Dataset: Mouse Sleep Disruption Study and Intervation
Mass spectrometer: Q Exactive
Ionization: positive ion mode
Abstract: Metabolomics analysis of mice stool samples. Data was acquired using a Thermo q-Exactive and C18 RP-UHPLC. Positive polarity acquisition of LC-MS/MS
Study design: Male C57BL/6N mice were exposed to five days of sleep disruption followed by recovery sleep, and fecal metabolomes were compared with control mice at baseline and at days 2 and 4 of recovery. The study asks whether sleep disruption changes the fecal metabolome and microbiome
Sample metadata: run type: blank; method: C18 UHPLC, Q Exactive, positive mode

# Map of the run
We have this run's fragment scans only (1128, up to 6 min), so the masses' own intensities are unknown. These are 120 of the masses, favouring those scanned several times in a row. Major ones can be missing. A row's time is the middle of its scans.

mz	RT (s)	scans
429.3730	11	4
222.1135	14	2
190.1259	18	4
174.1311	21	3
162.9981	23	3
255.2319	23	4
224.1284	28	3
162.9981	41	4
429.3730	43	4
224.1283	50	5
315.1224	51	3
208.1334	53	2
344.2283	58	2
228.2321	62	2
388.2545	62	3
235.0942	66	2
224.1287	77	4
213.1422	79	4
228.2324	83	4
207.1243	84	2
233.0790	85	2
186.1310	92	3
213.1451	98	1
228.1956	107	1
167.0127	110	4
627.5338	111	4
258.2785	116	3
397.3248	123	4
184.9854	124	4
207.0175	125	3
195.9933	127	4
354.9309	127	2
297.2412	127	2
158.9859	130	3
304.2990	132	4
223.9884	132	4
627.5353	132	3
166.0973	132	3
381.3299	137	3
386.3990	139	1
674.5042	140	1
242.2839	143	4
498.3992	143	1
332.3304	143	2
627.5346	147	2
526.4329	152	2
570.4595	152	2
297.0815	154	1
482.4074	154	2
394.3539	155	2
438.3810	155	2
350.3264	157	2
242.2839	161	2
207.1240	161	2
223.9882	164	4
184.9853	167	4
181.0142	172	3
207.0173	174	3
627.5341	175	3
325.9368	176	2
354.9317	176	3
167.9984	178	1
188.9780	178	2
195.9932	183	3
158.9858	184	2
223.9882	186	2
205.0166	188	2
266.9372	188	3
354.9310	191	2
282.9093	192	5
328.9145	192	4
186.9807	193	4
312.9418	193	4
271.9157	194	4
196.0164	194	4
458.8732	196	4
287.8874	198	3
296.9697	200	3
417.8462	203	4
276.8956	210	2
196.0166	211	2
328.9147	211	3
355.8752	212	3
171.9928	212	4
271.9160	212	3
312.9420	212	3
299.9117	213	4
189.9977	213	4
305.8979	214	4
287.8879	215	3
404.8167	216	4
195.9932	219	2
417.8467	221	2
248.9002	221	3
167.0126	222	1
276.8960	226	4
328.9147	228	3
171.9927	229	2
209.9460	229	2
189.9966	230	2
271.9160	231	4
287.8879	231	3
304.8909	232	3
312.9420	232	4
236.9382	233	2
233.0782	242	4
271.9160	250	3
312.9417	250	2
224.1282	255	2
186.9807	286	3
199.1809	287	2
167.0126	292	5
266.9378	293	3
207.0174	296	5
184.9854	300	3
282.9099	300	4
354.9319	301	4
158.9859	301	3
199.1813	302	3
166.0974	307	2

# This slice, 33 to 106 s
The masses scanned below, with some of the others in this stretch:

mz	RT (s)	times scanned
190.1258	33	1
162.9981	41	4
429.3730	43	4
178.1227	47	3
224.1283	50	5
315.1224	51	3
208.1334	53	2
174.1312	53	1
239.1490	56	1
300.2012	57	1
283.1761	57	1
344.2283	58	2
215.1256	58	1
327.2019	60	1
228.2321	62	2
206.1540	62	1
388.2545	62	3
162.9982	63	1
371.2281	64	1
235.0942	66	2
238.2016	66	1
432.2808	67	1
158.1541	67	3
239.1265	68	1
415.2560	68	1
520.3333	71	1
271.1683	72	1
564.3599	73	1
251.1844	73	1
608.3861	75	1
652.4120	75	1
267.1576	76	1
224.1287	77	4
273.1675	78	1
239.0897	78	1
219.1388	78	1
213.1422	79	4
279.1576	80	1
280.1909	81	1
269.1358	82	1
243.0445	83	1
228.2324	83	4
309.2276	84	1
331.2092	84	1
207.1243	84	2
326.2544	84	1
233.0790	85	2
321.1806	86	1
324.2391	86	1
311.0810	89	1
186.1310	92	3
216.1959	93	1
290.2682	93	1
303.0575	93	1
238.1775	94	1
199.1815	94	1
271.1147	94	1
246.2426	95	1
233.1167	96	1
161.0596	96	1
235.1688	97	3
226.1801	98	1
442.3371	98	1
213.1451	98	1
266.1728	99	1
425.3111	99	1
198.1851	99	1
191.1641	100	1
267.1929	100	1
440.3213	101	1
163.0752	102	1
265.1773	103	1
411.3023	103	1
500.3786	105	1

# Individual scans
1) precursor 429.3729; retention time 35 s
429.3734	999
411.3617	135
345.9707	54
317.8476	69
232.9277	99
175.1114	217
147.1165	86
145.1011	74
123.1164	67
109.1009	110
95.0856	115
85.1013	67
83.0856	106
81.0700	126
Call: Composition C29H49O2+; not identified further. Likely class: Steroids and steroid derivatives.
Fragment ions: 81.0700 C6H9+; 83.0856 C6H11+; 85.1013 C6H13+; 95.0856 C7H11+; 109.1009 C8H13+; 123.1164 C9H15+; 145.1011 C11H13+; 147.1165 C11H15+; 175.1114 C12H15O+; 411.3617 C29H47O+; 429.3734 C29H49O2+ precursor

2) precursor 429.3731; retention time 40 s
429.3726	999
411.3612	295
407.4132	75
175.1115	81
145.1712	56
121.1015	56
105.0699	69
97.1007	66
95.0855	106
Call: Composition C29H49O2+; not identified further.
Fragment ions: 95.0855 C7H11+; 97.1007 C7H13+; 105.0699 C8H9+; 121.1015 C9H13+; 175.1115 C12H15O+; 411.3612 C29H47O+; 429.3726 C29H49O2+ precursor

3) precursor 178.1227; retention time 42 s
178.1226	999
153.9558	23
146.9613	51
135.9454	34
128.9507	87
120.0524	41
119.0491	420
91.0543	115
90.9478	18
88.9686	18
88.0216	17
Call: Composition C11H16NO+; not identified further.
Fragment ions: 91.0543 C7H7+; 119.0491 C8H7O+; 178.1226 C11H16NO+ precursor

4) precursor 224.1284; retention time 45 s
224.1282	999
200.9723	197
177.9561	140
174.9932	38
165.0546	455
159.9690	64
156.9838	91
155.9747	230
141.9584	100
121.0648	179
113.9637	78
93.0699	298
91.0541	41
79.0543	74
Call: Composition C12H18NO3+; not identified further.
Fragment ions: 79.0543 C6H7+; 91.0541 C7H7+; 93.0699 C7H9+; 121.0648 C8H9O+; 165.0546 C9H9O3+; 224.1282 C12H18NO3+ precursor

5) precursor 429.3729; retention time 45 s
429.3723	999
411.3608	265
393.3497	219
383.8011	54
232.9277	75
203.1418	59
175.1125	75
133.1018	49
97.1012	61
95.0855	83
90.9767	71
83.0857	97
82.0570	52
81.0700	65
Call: Composition C29H49O2+; not identified further.
Fragment ions: 81.0700 C6H9+; 83.0857 C6H11+; 95.0855 C7H11+; 97.1012 C7H13+; 133.1018 C10H13+; 175.1125 C12H15O+; 203.1418 C14H19O+; 393.3497 C29H45+; 411.3608 C29H47O+; 429.3723 C29H49O2+ precursor

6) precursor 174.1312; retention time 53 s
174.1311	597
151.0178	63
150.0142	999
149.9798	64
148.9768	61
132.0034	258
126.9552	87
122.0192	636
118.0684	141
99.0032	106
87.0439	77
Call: Best ion formula, uncertain: C9H20NS+. The call may need more than this one scan. Some main peaks are unassigned, so the spectrum may be mixed.

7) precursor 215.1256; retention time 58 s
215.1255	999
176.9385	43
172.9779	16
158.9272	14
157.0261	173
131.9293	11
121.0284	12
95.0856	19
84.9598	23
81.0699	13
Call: Not annotated.

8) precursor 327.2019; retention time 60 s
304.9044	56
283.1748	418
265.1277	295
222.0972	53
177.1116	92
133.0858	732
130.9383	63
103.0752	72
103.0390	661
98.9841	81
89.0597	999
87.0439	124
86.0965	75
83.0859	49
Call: [M+H]+ of C14H30O8: heptaethylene glycol, OCCOCCOCCOCCOCCOCCOCCO. Likely class: Organooxygen compounds.
Chance of each structure for C14H30O8 [M+H]+: 0.94 heptaethylene glycol, OCCOCCOCCOCCOCCOCCOCCO; 0.06 other
Fragment ions: 83.0859 C6H11+; 87.0439 C4H7O2+; 89.0597 C4H9O2+; 103.0390 C4H7O3+; 103.0752 C5H11O2+; 133.0858 C6H13O3+; 177.1116 C8H17O4+; 265.1277 C11H21O7+; 283.1748 C12H27O7+

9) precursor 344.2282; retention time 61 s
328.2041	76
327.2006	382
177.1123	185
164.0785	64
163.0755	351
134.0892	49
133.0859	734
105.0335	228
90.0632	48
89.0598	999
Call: Comes out with scan 8, and the two masses fit one molecule, C14H30O8, as [M+H]+ there and [M+NH4]+ here. Likely heptaethylene glycol, OCCOCCOCCOCCOCCOCCOCCO (C14H30O8, [M+NH4]+).
Chance of each structure for C14H30O8 [M+NH4]+: 0.88 heptaethylene glycol, OCCOCCOCCOCCOCCOCCOCCO; 0.12 other
Fragment ions: 89.0598 C4H9O2+; 105.0335 C7H5O+; 133.0859 C6H13O3+; 163.0755 C10H11O2+; 177.1123 C8H17O4+; 327.2006 C14H31O8+

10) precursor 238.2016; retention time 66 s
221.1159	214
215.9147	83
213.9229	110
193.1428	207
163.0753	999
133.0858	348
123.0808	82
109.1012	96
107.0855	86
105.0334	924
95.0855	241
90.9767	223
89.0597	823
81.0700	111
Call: Best ion formula, uncertain: C11H28NO4+. The call may need more than this one scan.

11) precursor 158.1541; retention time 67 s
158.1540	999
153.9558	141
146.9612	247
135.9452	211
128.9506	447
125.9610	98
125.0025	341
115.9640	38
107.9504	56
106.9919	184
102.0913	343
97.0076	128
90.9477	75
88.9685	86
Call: Best ion formula, uncertain: C9H20NO+. Some main peaks are unassigned, so the spectrum may be mixed.

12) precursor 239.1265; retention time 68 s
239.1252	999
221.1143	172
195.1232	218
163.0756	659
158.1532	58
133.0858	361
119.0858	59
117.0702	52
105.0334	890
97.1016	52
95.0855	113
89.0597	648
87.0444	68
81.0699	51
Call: Best ion formula, uncertain: C11H20NaO4+. This scan alone may not settle the call.
Fragment ions: 81.0699 C6H9+; 87.0444 C4H7O2+; 89.0597 C4H9O2+; 95.0855 C7H11+; 97.1016 C7H13+; 105.0334 C7H5O+; 117.0702 C9H9+; 119.0858 C9H11+; 133.0858 C6H13O3+; 221.1143 C11H18NaO3+; 239.1252 C11H20NaO4+ precursor

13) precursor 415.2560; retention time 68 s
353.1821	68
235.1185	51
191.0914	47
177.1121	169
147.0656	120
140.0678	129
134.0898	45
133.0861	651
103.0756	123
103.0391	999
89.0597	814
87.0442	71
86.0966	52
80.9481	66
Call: [M+H]+ of C18H38O10; probably Nonaethylene glycol, OCCOCCOCCOCCOCCOCCOCCOCCOCCO or a near isomer. Likely class: Organooxygen compounds.
Chance of each structure for C18H38O10 [M+H]+: 0.39 Nonaethylene glycol, OCCOCCOCCOCCOCCOCCOCCOCCOCCO; 0.61 other
Fragment ions: 87.0442 C4H7O2+; 89.0597 C4H9O2+; 103.0391 C4H7O3+; 103.0756 C5H11O2+; 133.0861 C6H13O3+; 147.0656 C6H11O4+; 177.1121 C8H17O4+; 191.0914 C8H15O5+; 353.1821 C15H29O9+

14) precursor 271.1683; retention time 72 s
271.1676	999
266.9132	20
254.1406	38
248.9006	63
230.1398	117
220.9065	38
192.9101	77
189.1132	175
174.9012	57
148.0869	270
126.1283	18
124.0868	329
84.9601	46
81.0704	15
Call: Best ion formula, uncertain: C18H23O2+. The call may need more than this one scan.

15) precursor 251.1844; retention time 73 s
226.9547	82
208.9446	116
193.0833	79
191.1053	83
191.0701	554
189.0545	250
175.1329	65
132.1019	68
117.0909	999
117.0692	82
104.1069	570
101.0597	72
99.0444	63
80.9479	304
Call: Best ion formula, uncertain: C12H27O5+.

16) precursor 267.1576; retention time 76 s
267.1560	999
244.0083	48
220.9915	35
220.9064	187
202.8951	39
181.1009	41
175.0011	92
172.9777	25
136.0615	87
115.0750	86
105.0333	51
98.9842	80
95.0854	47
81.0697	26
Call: Unassigned.

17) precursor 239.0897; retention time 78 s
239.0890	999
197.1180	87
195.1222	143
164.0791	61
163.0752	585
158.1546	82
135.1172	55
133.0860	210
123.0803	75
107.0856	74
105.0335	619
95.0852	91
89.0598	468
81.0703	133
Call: No annotation.

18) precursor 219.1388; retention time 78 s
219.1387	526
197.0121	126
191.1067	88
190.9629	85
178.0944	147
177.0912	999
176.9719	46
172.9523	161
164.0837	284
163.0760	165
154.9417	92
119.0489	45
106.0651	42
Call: Best ion formula, uncertain: C14H19O2+.
Chance of each structure for C14H18O2 [M+H]+: 0.16 2,2,7,7-tetramethyl-3,6-dihydrofuro[3,2-g][1]benzofuran, CC1(C)Cc2ccc3c(c2O1)OC(C)(C)C3; 0.07 2,2-dimethyl-7-(2-methylprop-2-enoxy)-3H-1-benzofuran, C=C(C)COc1cccc2c1OC(C)(C)C2; 0.77 other
Fragment ions: 119.0489 C8H7O+; 163.0760 C10H11O2+; 164.0837 C10H12O2+•; 177.0912 C11H13O2+; 191.1067 C12H15O2+; 219.1387 C14H19O2+ precursor

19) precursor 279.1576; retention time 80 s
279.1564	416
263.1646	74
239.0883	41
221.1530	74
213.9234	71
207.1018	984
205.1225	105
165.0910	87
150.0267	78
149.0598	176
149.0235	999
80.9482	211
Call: Best ion formula, uncertain: C16H23O4+. Likely class: Benzene and substituted derivatives.
Fragment ions: 149.0235 C8H5O3+; 149.0598 C9H9O2+; 165.0910 C10H13O2+; 205.1225 C13H17O2+; 207.1018 C12H15O3+; 221.1530 C14H21O2+; 279.1564 C16H23O4+ precursor

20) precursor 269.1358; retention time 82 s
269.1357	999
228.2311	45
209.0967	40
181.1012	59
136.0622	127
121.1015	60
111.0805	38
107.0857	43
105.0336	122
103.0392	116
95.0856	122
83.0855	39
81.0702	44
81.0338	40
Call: No confident match or formula.

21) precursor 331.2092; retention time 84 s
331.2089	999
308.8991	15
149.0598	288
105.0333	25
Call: Composition C15H32NaO6+; not identified further. This ion alone may not settle the call.

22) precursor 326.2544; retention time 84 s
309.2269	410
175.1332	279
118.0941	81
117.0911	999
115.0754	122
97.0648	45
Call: [M+NH4]+ of C15H32O6; a weak lead is PPG (5), CC(O)COC(C)COC(C)COC(C)COC(C)CO or something close to it.
Chance of each structure for C15H32O6 [M+NH4]+: 0.32 PPG (5), CC(O)COC(C)COC(C)COC(C)COC(C)CO; 0.22 OCCCOCCCOCCCOCCCOCCCO; 0.06 CC(O)COCC(C)OCC(C)OCC(C)OCC(C)O (in silico); 0.04 CC(O)COC(C)COCC(C)OCC(C)OCC(C)O; 0.03 CC(O)COCC(C)OC(C)COCC(C)OC(C)CO; 0.33 other
Fragment ions: 97.0648 C6H9O+; 115.0754 C6H11O2+; 117.0911 C6H13O2+; 175.1332 C9H19O3+; 309.2269 C15H33O6+

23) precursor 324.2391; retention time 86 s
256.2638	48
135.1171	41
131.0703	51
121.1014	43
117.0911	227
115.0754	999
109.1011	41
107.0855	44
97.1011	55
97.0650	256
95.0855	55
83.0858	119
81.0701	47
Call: Formula candidates: C15H34NO6+ 0.31.

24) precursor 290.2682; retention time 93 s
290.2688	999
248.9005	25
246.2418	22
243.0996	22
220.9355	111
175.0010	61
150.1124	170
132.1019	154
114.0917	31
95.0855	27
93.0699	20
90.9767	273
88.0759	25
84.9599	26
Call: Best ion formula, uncertain: C16H36NO3+.

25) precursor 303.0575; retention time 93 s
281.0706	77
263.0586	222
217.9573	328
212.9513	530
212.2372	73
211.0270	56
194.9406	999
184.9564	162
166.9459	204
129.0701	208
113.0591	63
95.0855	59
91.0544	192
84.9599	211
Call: Reads as inorganic or metal-containing ion.

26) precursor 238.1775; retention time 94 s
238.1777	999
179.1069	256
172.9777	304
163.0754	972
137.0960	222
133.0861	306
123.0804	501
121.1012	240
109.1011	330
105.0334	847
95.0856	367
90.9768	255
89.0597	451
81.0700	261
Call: Composition C12H25NNaO2+; not identified further. This ion alone may not settle the call.
Fragment ions: 81.0700 C6H9+; 95.0856 C7H11+; 109.1011 C8H13+; 121.1012 C9H13+; 123.0804 C8H11O+; 137.0960 C9H13O+; 238.1777 C12H25NNaO2+ precursor

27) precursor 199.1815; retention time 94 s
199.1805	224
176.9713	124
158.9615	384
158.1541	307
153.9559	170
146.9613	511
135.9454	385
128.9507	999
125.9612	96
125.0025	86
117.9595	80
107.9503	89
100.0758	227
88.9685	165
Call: Best ion formula, uncertain: C11H23N2O+. This ion alone may not settle the call. Some main peaks are unassigned, so the spectrum may be mixed.

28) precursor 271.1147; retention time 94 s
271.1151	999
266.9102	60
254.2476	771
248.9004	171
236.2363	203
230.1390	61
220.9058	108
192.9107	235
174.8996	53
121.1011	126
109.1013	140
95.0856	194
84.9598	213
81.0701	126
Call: No annotation.

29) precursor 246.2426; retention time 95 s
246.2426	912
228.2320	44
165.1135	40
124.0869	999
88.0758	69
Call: Composition C14H32NO2+; not identified further.

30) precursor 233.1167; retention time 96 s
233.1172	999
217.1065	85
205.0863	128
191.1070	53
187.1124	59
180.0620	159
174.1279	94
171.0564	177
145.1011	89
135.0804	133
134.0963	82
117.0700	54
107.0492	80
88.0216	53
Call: Best ion formula, uncertain: C14H17O3+.

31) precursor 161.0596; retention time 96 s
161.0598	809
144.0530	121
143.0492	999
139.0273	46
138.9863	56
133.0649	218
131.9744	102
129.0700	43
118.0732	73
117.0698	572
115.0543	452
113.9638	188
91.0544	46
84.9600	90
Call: C10H9O2+; most likely C10H8O2 as [M+H]+. No structure assigned.
Fragment ions: 91.0544 C7H7+; 115.0543 C9H7+; 117.0698 C9H9+; 133.0649 C9H9O+; 143.0492 C10H7O+; 161.0598 C10H9O2+ precursor

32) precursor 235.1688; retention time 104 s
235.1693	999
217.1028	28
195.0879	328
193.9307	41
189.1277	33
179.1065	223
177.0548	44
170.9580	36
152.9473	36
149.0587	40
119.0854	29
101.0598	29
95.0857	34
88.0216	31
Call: Best ion formula, uncertain: C15H23O2+.

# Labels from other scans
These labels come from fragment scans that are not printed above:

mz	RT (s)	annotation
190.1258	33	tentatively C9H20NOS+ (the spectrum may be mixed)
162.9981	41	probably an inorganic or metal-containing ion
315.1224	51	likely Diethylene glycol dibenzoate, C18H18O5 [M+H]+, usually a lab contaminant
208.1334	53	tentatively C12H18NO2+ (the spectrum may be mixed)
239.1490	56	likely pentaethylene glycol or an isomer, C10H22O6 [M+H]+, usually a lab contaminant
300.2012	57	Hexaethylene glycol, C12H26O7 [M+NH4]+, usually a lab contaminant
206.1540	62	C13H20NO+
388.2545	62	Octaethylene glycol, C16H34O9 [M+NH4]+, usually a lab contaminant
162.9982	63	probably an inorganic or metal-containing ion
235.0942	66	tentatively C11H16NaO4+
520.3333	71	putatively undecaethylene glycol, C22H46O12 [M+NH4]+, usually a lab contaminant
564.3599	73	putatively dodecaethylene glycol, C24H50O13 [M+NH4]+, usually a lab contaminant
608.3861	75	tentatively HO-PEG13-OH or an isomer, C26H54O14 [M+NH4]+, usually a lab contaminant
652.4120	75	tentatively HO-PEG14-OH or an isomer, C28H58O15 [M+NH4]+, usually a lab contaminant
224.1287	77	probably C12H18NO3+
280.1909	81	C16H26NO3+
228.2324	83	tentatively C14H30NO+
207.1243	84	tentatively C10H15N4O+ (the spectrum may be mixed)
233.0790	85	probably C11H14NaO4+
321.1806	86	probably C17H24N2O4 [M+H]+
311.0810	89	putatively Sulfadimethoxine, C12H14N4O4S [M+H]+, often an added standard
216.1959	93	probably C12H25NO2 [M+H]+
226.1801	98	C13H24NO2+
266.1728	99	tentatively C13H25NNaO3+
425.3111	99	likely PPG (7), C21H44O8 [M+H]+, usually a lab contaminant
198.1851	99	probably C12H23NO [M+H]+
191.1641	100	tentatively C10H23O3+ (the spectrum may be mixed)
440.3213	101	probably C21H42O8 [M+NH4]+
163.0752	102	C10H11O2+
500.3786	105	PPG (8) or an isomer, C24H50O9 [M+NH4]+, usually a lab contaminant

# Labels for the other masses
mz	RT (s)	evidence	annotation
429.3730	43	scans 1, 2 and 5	C29H49O2+
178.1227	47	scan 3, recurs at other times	C11H16NO+ (perhaps background, or a peak's tail)
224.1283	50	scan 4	C12H18NO3+
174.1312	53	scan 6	tentatively C9H20NS+ (the spectrum may be mixed)
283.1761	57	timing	probably [M+H]+ of the molecule that gives 300.2012 (Hexaethylene glycol), usually a lab contaminant
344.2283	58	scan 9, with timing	probably [M+NH4]+ of the molecule that gives 327.2019 (heptaethylene glycol), usually a lab contaminant
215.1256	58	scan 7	unassigned
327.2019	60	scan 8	heptaethylene glycol, C14H30O8 [M+H]+, usually a lab contaminant
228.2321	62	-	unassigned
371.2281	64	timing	probably [M+H]+ of the molecule that gives 388.2545 (Octaethylene glycol), usually a lab contaminant
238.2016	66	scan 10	tentatively C11H28NO4+
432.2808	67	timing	probably [M+NH4]+ of the molecule that gives 415.2560 (likely Nonaethylene glycol or an isomer), usually a lab contaminant
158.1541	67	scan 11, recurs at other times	tentatively C9H20NO+ (the spectrum may be mixed) (perhaps background, or a peak's tail)
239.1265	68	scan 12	tentatively C11H20NaO4+
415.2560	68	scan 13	likely Nonaethylene glycol or an isomer, C18H38O10 [M+H]+, usually a lab contaminant
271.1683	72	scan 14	tentatively C18H23O2+
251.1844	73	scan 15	tentatively C12H27O5+
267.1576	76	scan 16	unassigned
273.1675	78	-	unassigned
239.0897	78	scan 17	unassigned
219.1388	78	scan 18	tentatively C14H19O2+
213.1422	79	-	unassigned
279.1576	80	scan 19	tentatively C16H23O4+
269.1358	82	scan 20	unassigned
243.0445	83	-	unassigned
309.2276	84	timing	probably [M+H]+ of the molecule that gives 326.2544 (tentatively PPG (5) or an isomer), usually a lab contaminant
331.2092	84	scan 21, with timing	probably [M+Na]+ of the molecule that gives 326.2544 (tentatively PPG (5) or an isomer), usually a lab contaminant
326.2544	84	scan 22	tentatively PPG (5) or an isomer, C15H32O6 [M+NH4]+, usually a lab contaminant
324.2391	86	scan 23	unassigned
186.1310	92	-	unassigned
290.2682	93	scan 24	tentatively C16H36NO3+
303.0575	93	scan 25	probably an inorganic or metal-containing ion
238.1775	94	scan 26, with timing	probably [M+Na]+ of the molecule that gives 216.1959 (C12H25NO2)
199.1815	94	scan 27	tentatively C11H23N2O+ (the spectrum may be mixed)
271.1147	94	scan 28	unassigned
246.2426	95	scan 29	probably C14H32NO2+
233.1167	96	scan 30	tentatively C14H17O3+
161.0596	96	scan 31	probably C10H8O2 [M+H]+
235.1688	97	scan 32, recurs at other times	tentatively C15H23O2+ (perhaps background, or a peak's tail)
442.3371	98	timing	probably [M+NH4]+ of the molecule that gives 425.3111 (likely PPG (7)), usually a lab contaminant
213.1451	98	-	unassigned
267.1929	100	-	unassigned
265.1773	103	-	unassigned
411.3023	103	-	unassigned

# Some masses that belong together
- At 57 s, 2 masses probably come from one molecule, Hexaethylene glycol (C12H26O7), usually a lab contaminant: 300.2012 [M+NH4]+ and 283.1761 [M+H]+.
- At 60 s, 2 masses probably come from one molecule, heptaethylene glycol (C14H30O8), usually a lab contaminant: 327.2019 [M+H]+ and 344.2283 [M+NH4]+.
- At 62 s, 2 masses probably come from one molecule, Octaethylene glycol (C16H34O9), usually a lab contaminant: 388.2545 [M+NH4]+ and 371.2281 [M+H]+.
- At 68 s, 2 masses probably come from one molecule, likely Nonaethylene glycol or an isomer (C18H38O10), usually a lab contaminant: 415.2560 [M+H]+ and 432.2808 [M+NH4]+.
- At 84 s, 3 masses probably come from one molecule, tentatively PPG (5) or an isomer (C15H32O6), usually a lab contaminant: 326.2544 [M+NH4]+, 309.2276 [M+H]+ and 331.2092 [M+Na]+.
- At 93 s, 2 masses probably come from one molecule, C12H25NO2: 216.1959 [M+H]+ and 238.1775 [M+Na]+.
- At 99 s, 2 masses probably come from one molecule, likely PPG (7) (C21H44O8), usually a lab contaminant: 425.3111 [M+H]+ and 442.3371 [M+NH4]+.